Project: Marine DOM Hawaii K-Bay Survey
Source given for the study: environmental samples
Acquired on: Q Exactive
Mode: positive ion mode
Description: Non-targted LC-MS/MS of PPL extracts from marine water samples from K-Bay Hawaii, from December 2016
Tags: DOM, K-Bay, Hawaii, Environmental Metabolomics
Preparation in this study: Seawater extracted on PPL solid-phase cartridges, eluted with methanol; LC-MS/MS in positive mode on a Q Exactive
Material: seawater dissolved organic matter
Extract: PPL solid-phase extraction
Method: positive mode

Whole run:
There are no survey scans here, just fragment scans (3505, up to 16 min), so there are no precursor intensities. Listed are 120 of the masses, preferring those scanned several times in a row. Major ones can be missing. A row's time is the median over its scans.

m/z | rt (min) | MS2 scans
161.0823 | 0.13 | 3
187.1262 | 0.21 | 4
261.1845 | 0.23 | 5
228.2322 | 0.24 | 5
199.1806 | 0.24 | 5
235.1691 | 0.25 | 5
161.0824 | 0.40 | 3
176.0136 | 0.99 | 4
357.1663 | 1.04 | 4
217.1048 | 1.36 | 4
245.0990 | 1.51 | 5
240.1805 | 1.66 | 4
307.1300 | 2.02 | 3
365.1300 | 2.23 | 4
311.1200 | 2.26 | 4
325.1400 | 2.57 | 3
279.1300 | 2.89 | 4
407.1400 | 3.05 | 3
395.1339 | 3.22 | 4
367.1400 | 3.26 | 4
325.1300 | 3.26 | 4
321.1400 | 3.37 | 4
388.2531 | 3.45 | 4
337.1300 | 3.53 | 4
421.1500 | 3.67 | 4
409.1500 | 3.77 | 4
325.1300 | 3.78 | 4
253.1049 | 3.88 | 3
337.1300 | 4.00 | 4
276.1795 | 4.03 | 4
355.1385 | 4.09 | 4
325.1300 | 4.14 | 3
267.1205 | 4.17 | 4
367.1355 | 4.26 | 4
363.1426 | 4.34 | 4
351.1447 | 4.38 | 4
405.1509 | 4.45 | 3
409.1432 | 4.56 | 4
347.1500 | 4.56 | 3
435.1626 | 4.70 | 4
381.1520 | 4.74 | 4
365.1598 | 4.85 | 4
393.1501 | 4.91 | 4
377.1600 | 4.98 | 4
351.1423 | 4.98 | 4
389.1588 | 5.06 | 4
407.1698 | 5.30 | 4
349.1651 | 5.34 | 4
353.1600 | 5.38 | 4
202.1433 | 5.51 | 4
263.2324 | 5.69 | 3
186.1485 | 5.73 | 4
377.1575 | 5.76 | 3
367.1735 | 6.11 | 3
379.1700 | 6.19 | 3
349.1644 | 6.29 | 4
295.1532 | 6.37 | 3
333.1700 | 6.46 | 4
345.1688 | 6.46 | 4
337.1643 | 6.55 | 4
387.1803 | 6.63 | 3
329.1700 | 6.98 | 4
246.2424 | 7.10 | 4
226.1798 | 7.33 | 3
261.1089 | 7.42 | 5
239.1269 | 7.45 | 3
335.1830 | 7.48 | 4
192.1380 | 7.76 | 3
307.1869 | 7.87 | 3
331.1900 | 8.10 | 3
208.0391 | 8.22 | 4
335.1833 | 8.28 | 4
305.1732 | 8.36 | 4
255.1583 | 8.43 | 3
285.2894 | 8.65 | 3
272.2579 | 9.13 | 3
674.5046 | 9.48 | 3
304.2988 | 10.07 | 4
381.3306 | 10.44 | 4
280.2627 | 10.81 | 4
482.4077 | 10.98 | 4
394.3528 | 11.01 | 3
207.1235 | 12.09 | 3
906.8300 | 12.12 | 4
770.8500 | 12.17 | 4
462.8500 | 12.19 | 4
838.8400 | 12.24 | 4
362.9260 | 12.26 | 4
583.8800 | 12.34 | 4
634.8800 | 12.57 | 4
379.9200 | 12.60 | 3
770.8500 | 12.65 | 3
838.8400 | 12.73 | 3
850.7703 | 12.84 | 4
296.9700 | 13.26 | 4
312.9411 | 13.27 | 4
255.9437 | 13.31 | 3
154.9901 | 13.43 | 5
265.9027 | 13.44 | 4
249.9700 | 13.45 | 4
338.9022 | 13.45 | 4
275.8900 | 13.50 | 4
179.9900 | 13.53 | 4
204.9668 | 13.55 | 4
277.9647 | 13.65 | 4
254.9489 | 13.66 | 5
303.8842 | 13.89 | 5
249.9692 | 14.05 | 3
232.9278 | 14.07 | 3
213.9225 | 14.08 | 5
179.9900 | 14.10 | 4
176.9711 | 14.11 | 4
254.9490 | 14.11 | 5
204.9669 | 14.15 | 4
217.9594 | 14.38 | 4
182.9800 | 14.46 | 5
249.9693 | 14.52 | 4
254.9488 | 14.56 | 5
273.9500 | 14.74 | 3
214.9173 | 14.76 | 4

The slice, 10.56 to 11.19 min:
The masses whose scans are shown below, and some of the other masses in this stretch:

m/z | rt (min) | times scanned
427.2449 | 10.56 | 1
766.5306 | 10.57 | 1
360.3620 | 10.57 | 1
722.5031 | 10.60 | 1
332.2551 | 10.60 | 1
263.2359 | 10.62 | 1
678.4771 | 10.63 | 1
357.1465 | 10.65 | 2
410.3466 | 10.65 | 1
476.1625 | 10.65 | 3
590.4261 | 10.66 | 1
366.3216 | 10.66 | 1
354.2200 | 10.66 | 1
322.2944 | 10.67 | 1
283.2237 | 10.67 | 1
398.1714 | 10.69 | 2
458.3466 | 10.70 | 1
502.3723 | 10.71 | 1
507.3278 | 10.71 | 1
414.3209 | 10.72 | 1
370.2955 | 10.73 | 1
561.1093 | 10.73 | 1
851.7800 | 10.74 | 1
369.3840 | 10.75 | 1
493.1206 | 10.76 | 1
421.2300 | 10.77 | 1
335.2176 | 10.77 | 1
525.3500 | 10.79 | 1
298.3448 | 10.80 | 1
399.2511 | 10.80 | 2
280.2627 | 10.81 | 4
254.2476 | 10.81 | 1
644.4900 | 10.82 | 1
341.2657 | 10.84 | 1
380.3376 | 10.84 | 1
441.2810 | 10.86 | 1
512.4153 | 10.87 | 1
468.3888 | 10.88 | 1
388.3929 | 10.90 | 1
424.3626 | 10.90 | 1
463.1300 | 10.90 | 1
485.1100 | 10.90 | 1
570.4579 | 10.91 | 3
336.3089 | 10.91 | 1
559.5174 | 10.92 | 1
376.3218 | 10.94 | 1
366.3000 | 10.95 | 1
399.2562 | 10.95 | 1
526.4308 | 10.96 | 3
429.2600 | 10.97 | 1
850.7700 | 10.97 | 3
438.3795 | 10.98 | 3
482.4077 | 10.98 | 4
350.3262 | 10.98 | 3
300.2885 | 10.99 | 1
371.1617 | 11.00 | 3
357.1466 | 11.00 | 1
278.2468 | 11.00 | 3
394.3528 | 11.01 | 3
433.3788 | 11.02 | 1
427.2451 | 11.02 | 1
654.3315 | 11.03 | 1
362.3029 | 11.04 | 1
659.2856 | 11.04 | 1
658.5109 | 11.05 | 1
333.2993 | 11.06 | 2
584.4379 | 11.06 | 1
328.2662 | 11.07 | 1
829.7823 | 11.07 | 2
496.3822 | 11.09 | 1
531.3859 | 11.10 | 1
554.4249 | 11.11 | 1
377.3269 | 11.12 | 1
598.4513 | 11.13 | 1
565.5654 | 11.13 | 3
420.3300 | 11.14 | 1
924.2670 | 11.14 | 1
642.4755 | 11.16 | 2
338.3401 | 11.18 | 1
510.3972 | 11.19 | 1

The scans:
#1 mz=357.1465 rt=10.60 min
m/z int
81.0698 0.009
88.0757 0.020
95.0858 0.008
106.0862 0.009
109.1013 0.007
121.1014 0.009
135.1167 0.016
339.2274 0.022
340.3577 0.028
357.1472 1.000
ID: Small ions: 135.1167 C10H15+, 121.1014 C9H13+, 109.1013 C8H13+, 106.0862 C4H12NO2+, 95.0858 C7H11+, 88.0757 C4H10NO+, 81.0698 C6H9+. No formula scored well. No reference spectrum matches.

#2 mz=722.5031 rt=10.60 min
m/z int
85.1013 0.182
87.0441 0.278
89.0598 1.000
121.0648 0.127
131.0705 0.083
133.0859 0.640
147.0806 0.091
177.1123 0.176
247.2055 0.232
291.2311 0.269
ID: Tentatively CCCCCCCCCc1ccc(OCCOCCOCCOCCOCCOCCOCCOCCOCCOCCOCCO)cc1 or a related isomer (C37H68O12, [M+NH4]+).
Structure candidates for C37H68O12 [M+NH4]+, most likely first: CCCCCCCCCc1ccc(OCCOCCOCCOCCOCCOCCOCCOCCOCCOCCOCCO)cc1 (0.34) | CCCCCCC(C)(C)c1ccc(OCCOCCOCCOCCOCCOCCOCCOCCOCCOCCOCCO)cc1 (0.09) | CCC(C)CCC(CC)c1ccc(OCCOCCOCCOCCOCCOCCOCCOCCOCCOCCOCCO)cc1 (0.04) | none of these (0.53)
Peak assignments: 291.2311 C19H31O2+ | 247.2055 C17H27O+ | 177.1123 C8H17O4+ | 147.0806 C10H11O+ | 133.0859 C6H13O3+ | 131.0705 C6H11O3+ | 121.0648 C8H9O+ | 89.0598 C4H9O2+ | 87.0441 C4H7O2+ | 85.1013 C6H13+

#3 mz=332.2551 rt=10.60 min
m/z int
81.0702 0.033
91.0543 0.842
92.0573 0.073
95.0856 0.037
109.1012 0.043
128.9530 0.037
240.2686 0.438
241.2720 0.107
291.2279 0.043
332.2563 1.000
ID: Small ions: 109.1012 C8H13+, 91.0543 C7H7+. No formula scored well. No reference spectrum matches.

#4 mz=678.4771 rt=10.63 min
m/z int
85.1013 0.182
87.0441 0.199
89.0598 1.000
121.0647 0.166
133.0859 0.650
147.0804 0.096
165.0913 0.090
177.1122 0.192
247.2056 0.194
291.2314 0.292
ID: Tentatively CCCCCCCCCc1ccc(OCCOCCOCCOCCOCCOCCOCCOCCOCCOCCO)cc1 or a related isomer (C35H64O11, [M+NH4]+).
Structure candidates for C35H64O11 [M+NH4]+, most likely first: CCCCCCCCCc1ccc(OCCOCCOCCOCCOCCOCCOCCOCCOCCOCCO)cc1 (0.18) | CCCCCCC(C)(C)c1ccc(OCCOCCOCCOCCOCCOCCOCCOCCOCCOCCO)cc1 (0.14) | CC(C)CC(C)CC(C)c1ccc(OCCOCCOCCOCCOCCOCCOCCOCCOCCOCCO)cc1 (0.06) | none of these (0.62)
Peak assignments: 291.2314 C19H31O2+ | 247.2056 C17H27O+ | 177.1122 C8H17O4+ | 165.0913 C10H13O2+ | 147.0804 C10H11O+ | 133.0859 C6H13O3+ | 121.0647 C8H9O+ | 89.0598 C4H9O2+ | 87.0441 C4H7O2+ | 85.1013 C6H13+

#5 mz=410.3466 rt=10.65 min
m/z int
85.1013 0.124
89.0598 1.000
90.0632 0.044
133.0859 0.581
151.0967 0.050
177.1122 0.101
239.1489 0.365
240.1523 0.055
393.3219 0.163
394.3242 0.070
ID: Tentatively 2-[2-[2-[2-(2-undecoxyethoxy)ethoxy]ethoxy]ethoxy]ethanol, CCCCCCCCCCCOCCOCCOCCOCCOCCO or a related isomer (C21H44O6, [M+NH4]+).
Peak assignments: 393.3219 C21H45O6+ (loss of NH3) | 239.1489 C10H23O6+ | 151.0967 C6H15O4+ | 85.1013 C6H13+

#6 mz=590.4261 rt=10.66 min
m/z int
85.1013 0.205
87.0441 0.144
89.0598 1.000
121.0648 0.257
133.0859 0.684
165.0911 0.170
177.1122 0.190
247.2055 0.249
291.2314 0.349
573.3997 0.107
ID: Tentatively CCCCCCCCCc1ccc(OCCOCCOCCOCCOCCOCCOCCOCCO)cc1 or a related isomer (C31H56O9, [M+NH4]+).
Structure candidates for C31H56O9 [M+NH4]+, most likely first: CCCCCCCCCc1ccc(OCCOCCOCCOCCOCCOCCOCCOCCO)cc1 (0.30) | CCCCCCC(C)(C)c1ccc(OCCOCCOCCOCCOCCOCCOCCOCCO)cc1 (0.20) | none of these (0.50)
Peak assignments: 573.3997 C31H57O9+ (loss of NH3) | 291.2314 C19H31O2+ | 247.2055 C17H27O+ | 165.0911 C10H13O2+ | 121.0648 C8H9O+ | 87.0441 C4H7O2+ | 85.1013 C6H13+

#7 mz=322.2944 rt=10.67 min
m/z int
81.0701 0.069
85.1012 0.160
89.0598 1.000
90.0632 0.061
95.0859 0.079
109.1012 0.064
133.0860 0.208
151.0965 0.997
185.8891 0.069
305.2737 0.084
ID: Tentatively 2-[2-(2-undecoxyethoxy)ethoxy]ethanol, CCCCCCCCCCCOCCOCCOCCO or a related isomer (C17H36O4, [M+NH4]+). Class: Organooxygen compounds.
Peak assignments: 151.0965 C6H15O4+ | 109.1012 C8H13+ | 95.0859 C7H11+ | 85.1012 C6H13+ | 81.0701 C6H9+

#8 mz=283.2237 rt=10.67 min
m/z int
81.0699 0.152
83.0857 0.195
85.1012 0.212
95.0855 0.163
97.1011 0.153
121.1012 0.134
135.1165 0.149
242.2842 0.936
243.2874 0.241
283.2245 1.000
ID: Likely formula C15H32O3 ([M+Na]+, ion C15H32NaO3+). This ion alone may not settle the call.
Peak assignments: 283.2245 precursor | 135.1165 C10H15+ | 121.1012 C9H13+ | 97.1011 C7H13+ | 95.0855 C7H11+ | 85.1012 C6H13+ | 83.0857 C6H11+ | 81.0699 C6H9+

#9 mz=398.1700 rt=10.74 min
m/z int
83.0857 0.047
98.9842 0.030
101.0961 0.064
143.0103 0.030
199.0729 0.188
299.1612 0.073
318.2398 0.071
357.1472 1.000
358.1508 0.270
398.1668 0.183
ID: Ranked ion formulas (unconfirmed): C21H24N3O5+, score 0.55. If right, neutral C21H23N3O5, [M+H]+. Under C21H24N3O5+: peaks explained: 357.1472 C19H21N2O5+, 101.0961 C6H13O+, 83.0857 C6H11+. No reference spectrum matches.

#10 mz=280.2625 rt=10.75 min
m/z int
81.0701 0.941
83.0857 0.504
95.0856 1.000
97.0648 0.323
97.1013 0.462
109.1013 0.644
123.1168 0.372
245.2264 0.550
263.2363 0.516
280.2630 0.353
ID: Probably FA 18:2 amide, C18H33NO, as [M+H]+.
Peak assignments: 280.2630 precursor | 263.2363 C18H31O+ (loss of NH3) | 245.2264 C18H29+ (loss of H2O + NH3) | 123.1168 C9H15+ | 109.1013 C8H13+ | 97.1013 C7H13+ | 97.0648 C6H9O+ | 95.0856 C7H11+ | 83.0857 C6H11+ | 81.0701 C6H9+

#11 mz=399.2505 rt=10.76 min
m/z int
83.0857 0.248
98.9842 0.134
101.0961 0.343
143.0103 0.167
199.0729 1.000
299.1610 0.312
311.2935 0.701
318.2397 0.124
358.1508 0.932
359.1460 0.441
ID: [M+H]+ of C18H39O7P, probably Tri(butoxyethyl)phosphate, CCCCOCCOP(=O)(OCCOCCCC)OCCOCCCC.

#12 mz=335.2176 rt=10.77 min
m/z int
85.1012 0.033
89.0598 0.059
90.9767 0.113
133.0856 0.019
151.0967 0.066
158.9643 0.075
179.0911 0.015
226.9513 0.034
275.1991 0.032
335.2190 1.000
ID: Small ions: 89.0598 C4H9O2+, 85.1012 C6H13+. No formula scored well. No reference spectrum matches.

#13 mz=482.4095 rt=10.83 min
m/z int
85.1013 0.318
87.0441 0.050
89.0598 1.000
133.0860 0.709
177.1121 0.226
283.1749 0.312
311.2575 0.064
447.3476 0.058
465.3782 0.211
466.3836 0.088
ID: Small ions: 89.0598 C4H9O2+, 85.1013 C6H13+. No formula scored well. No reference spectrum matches.

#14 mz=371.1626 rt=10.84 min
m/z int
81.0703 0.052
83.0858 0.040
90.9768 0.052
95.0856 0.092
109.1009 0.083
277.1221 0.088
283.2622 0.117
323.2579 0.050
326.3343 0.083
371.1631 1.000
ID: Ion formula probably C25H23O3+. May be an in-source fragment.
Peak assignments: 371.1631 precursor | 277.1221 C19H17O2+ (loss of C6H6O) | 109.1009 C8H13+ | 95.0856 C7H11+ | 83.0858 C6H11+ | 81.0703 C6H9+

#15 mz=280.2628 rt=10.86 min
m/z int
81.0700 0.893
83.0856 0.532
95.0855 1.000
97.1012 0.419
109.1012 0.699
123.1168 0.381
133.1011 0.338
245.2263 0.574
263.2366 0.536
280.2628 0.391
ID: Probably FA 18:2 amide, C18H33NO, as [M+H]+.
Peak assignments: 280.2628 precursor | 263.2366 C18H31O+ (loss of NH3) | 245.2263 C18H29+ (loss of H2O + NH3) | 133.1011 C10H13+ | 123.1168 C9H15+ | 109.1012 C8H13+ | 97.1012 C7H13+ | 95.0855 C7H11+ | 83.0856 C6H11+ | 81.0700 C6H9+

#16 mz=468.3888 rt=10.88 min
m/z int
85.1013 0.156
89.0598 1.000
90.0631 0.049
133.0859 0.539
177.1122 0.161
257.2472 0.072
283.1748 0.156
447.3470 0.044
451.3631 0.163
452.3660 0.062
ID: Likely formula C24H50O7 ([M+NH4]+, ion C24H54NO7+).
Structure candidates for C24H50O7 [M+NH4]+, most likely first: Hexaethylene glycol monododecyl ether, CCCCCCCCCCCCOCCOCCOCCOCCOCCOCCO (0.38) | CCCCCCCCCCC(C)OCCOCCOCCOCCOCCOCCO (in silico) (0.05) | none of these (0.57)
Peak assignments: 451.3631 C24H51O7+ (loss of NH3) | 283.1748 C12H27O7+ | 257.2472 C16H33O2+ | 85.1013 C6H13+

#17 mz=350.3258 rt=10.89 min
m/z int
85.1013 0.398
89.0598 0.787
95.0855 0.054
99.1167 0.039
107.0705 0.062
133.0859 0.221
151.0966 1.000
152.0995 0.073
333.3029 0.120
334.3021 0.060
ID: Tentatively 2-[2-(2-tridecoxyethoxy)ethoxy]ethanol, CCCCCCCCCCCCCOCCOCCOCCO or a related isomer (C19H40O4, [M+NH4]+).
Peak assignments: 151.0966 C6H15O4+ | 107.0705 C4H11O3+ | 95.0855 C7H11+ | 85.1013 C6H13+

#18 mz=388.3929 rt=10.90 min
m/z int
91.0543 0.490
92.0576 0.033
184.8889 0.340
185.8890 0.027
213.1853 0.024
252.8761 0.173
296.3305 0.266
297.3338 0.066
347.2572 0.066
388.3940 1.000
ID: Likely N-Benzyldimethylstearyl ammonium, CCCCCCCCCCCCCCCCCC[N+](C)(C)Cc1ccccc1 or a close isomer (C27H50N, [M]+). Class: Benzene and substituted derivatives. This scan alone may not settle the call.
Peak assignments: 388.3940 precursor | 296.3305 C20H42N+ (loss of C7H8) | 91.0543 C7H7+

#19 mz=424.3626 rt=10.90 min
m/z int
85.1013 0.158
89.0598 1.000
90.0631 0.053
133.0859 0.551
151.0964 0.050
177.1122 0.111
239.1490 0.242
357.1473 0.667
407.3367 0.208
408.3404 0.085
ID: Tentatively Laureth-5, CCCCCCCCCCCCOCCOCCOCCOCCOCCO or a related isomer (C22H46O6, [M+NH4]+). Class: Organooxygen compounds.
Peak assignments: 407.3367 C22H47O6+ (loss of NH3) | 239.1490 C10H23O6+ | 151.0964 C6H15O4+ | 85.1013 C6H13+

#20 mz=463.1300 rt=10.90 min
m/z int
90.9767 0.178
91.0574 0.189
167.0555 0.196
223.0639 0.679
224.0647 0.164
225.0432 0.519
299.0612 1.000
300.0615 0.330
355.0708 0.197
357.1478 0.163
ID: No formula scored well. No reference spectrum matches.

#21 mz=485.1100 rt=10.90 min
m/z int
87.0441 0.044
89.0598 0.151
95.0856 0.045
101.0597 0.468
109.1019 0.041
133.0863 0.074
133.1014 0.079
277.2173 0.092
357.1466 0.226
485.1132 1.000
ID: Ion formula probably C23H21F3N2NaO3S+. This ion alone may not settle the call.
Peak assignments: 485.1132 precursor | 357.1466 C22H20F3O+ | 109.1019 C8H13+ | 101.0597 C5H9O2+ | 95.0856 C7H11+ | 87.0441 C4H7O2+

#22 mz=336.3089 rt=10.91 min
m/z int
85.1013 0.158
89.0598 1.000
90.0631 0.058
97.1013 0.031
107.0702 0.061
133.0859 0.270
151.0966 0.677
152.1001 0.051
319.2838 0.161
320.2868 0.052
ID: Likely Triethylene Glycol Monododecyl Ether, CCCCCCCCCCCCOCCOCCOCCO or a close isomer (C18H38O4, [M+NH4]+).
Peak assignments: 319.2838 C18H39O4+ (loss of NH3) | 151.0966 C6H15O4+ | 107.0702 C4H11O3+ | 85.1013 C6H13+

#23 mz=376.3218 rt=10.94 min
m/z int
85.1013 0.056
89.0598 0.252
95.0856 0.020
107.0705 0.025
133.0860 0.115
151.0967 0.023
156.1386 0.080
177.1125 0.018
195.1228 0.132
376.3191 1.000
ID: Small ions: 107.0705 C4H11O3+, 95.0856 C7H11+, 89.0598 C4H9O2+, 85.1013 C6H13+. No formula scored well. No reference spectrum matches.

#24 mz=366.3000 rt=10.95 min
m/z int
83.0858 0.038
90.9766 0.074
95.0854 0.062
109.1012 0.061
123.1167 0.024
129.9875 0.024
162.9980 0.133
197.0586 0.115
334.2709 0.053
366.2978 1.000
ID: Ion formula probably C22H40NO3+.

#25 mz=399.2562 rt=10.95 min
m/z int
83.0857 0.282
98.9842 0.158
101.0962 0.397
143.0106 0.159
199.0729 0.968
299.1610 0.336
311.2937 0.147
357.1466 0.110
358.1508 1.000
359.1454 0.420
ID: Small ions: 83.0857 C6H11+. No formula scored well. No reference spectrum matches.

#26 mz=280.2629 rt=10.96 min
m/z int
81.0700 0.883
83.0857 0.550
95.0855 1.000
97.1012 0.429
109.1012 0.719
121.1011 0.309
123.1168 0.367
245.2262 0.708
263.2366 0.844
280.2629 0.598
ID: Probably FA 18:2 amide, C18H33NO, as [M+H]+.
Peak assignments: 280.2629 precursor | 263.2366 C18H31O+ (loss of NH3) | 245.2262 C18H29+ (loss of H2O + NH3) | 123.1168 C9H15+ | 121.1011 C9H13+ | 109.1012 C8H13+ | 97.1012 C7H13+ | 95.0855 C7H11+ | 83.0857 C6H11+ | 81.0700 C6H9+

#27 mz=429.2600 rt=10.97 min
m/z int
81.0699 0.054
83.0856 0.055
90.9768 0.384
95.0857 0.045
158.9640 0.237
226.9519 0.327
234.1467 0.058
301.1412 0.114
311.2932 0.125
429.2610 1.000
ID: Likely formula C24H38O5 ([M+Na]+, ion C24H38NaO5+).

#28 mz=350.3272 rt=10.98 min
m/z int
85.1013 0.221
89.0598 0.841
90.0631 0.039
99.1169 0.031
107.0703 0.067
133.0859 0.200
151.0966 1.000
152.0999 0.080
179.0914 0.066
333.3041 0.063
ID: Tentatively 2-[2-(2-tridecoxyethoxy)ethoxy]ethanol, CCCCCCCCCCCCCOCCOCCOCCO or a related isomer (C19H40O4, [M+NH4]+).
Peak assignments: 151.0966 C6H15O4+ | 107.0703 C4H11O3+ | 85.1013 C6H13+

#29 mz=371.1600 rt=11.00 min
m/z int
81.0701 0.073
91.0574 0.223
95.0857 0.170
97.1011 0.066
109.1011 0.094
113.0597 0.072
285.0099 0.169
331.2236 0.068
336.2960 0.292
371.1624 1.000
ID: Reads as siloxane background ion. This scan alone may not settle the call.

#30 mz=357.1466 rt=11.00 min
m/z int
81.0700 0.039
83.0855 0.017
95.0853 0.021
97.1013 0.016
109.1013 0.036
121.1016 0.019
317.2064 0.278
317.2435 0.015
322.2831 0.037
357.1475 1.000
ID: Small ions: 121.1016 C9H13+, 109.1013 C8H13+, 97.1013 C7H13+, 95.0853 C7H11+, 83.0855 C6H11+, 81.0700 C6H9+. No formula scored well. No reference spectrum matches.

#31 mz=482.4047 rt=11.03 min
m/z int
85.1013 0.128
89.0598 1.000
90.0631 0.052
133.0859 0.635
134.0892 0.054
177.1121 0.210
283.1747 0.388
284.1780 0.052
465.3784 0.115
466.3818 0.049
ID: Likely formula C25H52O7 ([M+NH4]+, ion C25H56NO7+).
Structure candidates for C25H52O7 [M+NH4]+, most likely first: CCCCCCCCCCCCCOCCOCCOCCOCCOCCOCCO (0.27) | CCCCCCCCCCCC(C)OCCOCCOCCOCCOCCOCCO (in silico) (0.08) | none of these (0.65)
Peak assignments: 465.3784 C25H53O7+ (loss of NH3) | 283.1747 C12H27O7+ | 85.1013 C6H13+

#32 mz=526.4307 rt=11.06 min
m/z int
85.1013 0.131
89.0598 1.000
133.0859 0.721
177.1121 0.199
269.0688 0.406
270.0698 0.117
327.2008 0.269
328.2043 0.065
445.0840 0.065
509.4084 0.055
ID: Likely formula C27H56O8 ([M+NH4]+, ion C27H60NO8+). Class: Organooxygen compounds.
Structure candidates for C27H56O8 [M+NH4]+, most likely first: CCCCCCCCCCCCCOCCOCCOCCOCCOCCOCCOCCO (0.18) | CCCCCCCCCCCC(C)OCCOCCOCCOCCOCCOCCOCCO (in silico) (0.06) | none of these (0.76)
Peak assignments: 509.4084 C27H57O8+ (loss of NH3) | 327.2008 C14H31O8+ | 85.1013 C6H13+

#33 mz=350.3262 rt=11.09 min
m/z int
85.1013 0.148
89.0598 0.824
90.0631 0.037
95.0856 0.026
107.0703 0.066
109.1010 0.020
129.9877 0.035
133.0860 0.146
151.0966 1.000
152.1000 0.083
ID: Tentatively 2-[2-(2-tridecoxyethoxy)ethoxy]ethanol, CCCCCCCCCCCCCOCCOCCOCCO or a related isomer (C19H40O4, [M+NH4]+).
Peak assignments: 151.0966 C6H15O4+ | 107.0703 C4H11O3+ | 85.1013 C6H13+

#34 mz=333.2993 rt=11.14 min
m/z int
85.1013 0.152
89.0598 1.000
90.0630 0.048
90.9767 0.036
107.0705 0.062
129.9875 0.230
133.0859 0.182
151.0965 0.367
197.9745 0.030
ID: This mass peaks at the same time as that of scan 17, and the two masses fit one molecule, C19H40O4, as [M+NH4]+ there and [M+H]+ here. Tentatively 2-[2-(2-tridecoxyethoxy)ethoxy]ethanol, CCCCCCCCCCCCCOCCOCCOCCO or a related isomer (C19H40O4, [M+H]+).
Peak assignments: 151.0965 C6H15O4+ | 107.0705 C4H11O3+ | 85.1013 C6H13+

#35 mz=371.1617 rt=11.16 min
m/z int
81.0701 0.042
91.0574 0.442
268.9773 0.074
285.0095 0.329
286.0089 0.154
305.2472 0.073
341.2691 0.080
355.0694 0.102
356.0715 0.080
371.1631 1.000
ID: Reads as metal adduct ion.

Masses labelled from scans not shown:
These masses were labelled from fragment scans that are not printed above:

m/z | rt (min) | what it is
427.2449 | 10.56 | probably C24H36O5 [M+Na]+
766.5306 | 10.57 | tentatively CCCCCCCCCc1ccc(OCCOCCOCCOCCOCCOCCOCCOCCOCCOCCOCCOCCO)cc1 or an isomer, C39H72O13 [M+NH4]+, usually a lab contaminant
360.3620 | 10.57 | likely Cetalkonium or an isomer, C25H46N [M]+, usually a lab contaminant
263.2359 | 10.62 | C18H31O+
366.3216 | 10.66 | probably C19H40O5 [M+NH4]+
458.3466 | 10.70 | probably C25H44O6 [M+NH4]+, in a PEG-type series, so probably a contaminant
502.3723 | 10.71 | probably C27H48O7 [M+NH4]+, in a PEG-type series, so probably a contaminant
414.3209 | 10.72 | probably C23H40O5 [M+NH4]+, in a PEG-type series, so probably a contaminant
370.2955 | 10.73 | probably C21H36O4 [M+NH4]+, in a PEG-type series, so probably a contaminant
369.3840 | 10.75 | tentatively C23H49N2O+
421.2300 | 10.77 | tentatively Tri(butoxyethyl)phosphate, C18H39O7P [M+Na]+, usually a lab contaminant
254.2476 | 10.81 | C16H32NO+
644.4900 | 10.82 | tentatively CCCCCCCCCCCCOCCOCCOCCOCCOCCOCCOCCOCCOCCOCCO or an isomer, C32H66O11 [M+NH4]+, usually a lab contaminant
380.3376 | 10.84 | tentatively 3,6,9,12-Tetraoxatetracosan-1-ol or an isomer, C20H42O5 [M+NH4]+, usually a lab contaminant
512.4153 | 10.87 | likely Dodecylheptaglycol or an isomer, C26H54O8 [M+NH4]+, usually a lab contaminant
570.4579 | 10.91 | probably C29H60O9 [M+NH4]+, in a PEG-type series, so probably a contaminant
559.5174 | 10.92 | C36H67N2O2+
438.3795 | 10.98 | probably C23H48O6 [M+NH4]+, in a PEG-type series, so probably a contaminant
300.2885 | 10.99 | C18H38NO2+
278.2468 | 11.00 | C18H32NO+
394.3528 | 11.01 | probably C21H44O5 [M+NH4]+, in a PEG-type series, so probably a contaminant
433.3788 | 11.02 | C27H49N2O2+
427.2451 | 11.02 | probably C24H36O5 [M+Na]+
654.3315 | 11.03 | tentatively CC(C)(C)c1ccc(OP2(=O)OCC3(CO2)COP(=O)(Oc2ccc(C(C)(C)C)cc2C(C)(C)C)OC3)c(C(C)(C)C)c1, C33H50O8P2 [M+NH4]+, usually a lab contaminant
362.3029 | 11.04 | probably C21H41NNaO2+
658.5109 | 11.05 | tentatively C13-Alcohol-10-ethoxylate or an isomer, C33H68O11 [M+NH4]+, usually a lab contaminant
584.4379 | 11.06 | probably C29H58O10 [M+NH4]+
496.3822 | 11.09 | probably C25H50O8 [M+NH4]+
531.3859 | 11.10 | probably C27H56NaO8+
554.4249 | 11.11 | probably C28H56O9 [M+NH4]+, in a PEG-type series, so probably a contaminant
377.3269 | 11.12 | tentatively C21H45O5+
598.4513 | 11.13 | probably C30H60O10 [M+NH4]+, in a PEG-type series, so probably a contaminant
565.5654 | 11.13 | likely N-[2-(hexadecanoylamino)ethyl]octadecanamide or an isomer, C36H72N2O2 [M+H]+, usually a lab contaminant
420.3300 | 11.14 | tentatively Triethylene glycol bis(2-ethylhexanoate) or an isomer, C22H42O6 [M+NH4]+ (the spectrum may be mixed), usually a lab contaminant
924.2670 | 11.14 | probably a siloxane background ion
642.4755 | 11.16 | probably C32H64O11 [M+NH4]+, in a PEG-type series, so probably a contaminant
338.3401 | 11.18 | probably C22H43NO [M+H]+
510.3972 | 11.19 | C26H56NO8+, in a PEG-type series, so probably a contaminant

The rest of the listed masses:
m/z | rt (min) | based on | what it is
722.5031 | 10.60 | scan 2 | tentatively CCCCCCCCCc1ccc(OCCOCCOCCOCCOCCOCCOCCOCCOCCOCCOCCO)cc1 or an isomer, C37H68O12 [M+NH4]+, usually a lab contaminant
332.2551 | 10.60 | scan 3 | unassigned
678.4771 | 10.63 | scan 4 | tentatively CCCCCCCCCc1ccc(OCCOCCOCCOCCOCCOCCOCCOCCOCCOCCO)cc1 or an isomer, C35H64O11 [M+NH4]+, usually a lab contaminant
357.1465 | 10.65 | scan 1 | unassigned
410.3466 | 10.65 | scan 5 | tentatively 2-[2-[2-[2-(2-undecoxyethoxy)ethoxy]ethoxy]ethoxy]ethanol or an isomer, C21H44O6 [M+NH4]+, usually a lab contaminant
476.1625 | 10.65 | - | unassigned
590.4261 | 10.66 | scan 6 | tentatively CCCCCCCCCc1ccc(OCCOCCOCCOCCOCCOCCOCCOCCO)cc1 or an isomer, C31H56O9 [M+NH4]+, usually a lab contaminant
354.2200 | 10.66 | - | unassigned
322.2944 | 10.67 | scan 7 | tentatively 2-[2-(2-undecoxyethoxy)ethoxy]ethanol or an isomer, C17H36O4 [M+NH4]+, usually a lab contaminant
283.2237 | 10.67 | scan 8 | probably C15H32O3 [M+Na]+
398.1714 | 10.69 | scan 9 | unassigned
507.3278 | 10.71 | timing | probably [M+Na]+ of the molecule that gives 502.3723 (C27H48O7), in a PEG-type series, so probably a contaminant
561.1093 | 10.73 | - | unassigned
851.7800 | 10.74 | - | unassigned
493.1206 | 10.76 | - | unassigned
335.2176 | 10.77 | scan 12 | unassigned
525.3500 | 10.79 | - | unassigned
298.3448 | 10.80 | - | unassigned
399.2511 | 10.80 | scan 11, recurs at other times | likely Tri(butoxyethyl)phosphate, C18H39O7P [M+H]+, usually a lab contaminant (perhaps background, or a peak's tail)
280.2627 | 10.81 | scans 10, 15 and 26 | likely FA 18:2 amide, C18H33NO [M+H]+
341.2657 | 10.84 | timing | probably [M+Na]+ of the molecule that gives 336.3089 (likely Triethylene Glycol Monododecyl Ether or an isomer), usually a lab contaminant
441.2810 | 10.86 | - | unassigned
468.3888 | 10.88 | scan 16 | probably C24H50O7 [M+NH4]+, in a PEG-type series, so probably a contaminant
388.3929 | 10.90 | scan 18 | likely N-Benzyldimethylstearyl ammonium or an isomer, C27H50N [M]+, usually a lab contaminant
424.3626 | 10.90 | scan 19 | tentatively Laureth-5 or an isomer, C22H46O6 [M+NH4]+, usually a lab contaminant
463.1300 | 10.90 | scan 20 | unassigned
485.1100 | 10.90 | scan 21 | tentatively C23H21F3N2NaO3S+
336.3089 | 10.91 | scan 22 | likely Triethylene Glycol Monododecyl Ether or an isomer, C18H38O4 [M+NH4]+, usually a lab contaminant
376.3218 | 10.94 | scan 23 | unassigned
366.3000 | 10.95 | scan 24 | tentatively C22H40NO3+
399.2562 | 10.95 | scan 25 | unassigned
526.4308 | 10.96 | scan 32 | probably C27H56O8 [M+NH4]+, in a PEG-type series, so probably a contaminant
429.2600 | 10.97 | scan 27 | probably C24H38O5 [M+Na]+
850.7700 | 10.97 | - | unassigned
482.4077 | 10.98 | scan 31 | probably C25H52O7 [M+NH4]+, in a PEG-type series, so probably a contaminant
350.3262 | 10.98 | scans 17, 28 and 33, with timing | probably [M+NH4]+ of the molecule that gives 333.2993 (tentatively 2-[2-(2-tridecoxyethoxy)ethoxy]ethanol or an isomer), usually a lab contaminant
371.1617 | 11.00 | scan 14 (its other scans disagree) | tentatively C25H23O3+
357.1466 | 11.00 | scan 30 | unassigned
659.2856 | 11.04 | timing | probably [M+Na]+ of the molecule that gives 654.3315 (C33H50O8P2), usually a lab contaminant
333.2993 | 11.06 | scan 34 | tentatively 2-[2-(2-tridecoxyethoxy)ethoxy]ethanol or an isomer, C19H40O4 [M+H]+, usually a lab contaminant
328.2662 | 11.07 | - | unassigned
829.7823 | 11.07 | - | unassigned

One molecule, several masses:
- At 10.71 min, 2 masses probably come from one molecule, C27H48O7, in a PEG-type series, so probably a contaminant: 502.3723 [M+NH4]+ and 507.3278 [M+Na]+.
- At 10.91 min, 2 masses probably come from one molecule, likely Triethylene Glycol Monododecyl Ether or an isomer (C18H38O4), usually a lab contaminant: 336.3089 [M+NH4]+ and 341.2657 [M+Na]+.
- At 11.03 min, 2 masses probably come from one molecule, tentatively CC(C)(C)c1ccc(OP2(=O)OCC3(CO2)COP(=O)(Oc2ccc(C(C)(C)C)cc2C(C)(C)C)OC3)c(C(C)(C)C)c1 (C33H50O8P2), usually a lab contaminant: 654.3315 [M+NH4]+ and 659.2856 [M+Na]+.
- At 11.06 min, 2 masses probably come from one molecule, tentatively 2-[2-(2-tridecoxyethoxy)ethoxy]ethanol or an isomer (C19H40O4), usually a lab contaminant: 333.2993 [M+H]+ and 350.3262 [M+NH4]+.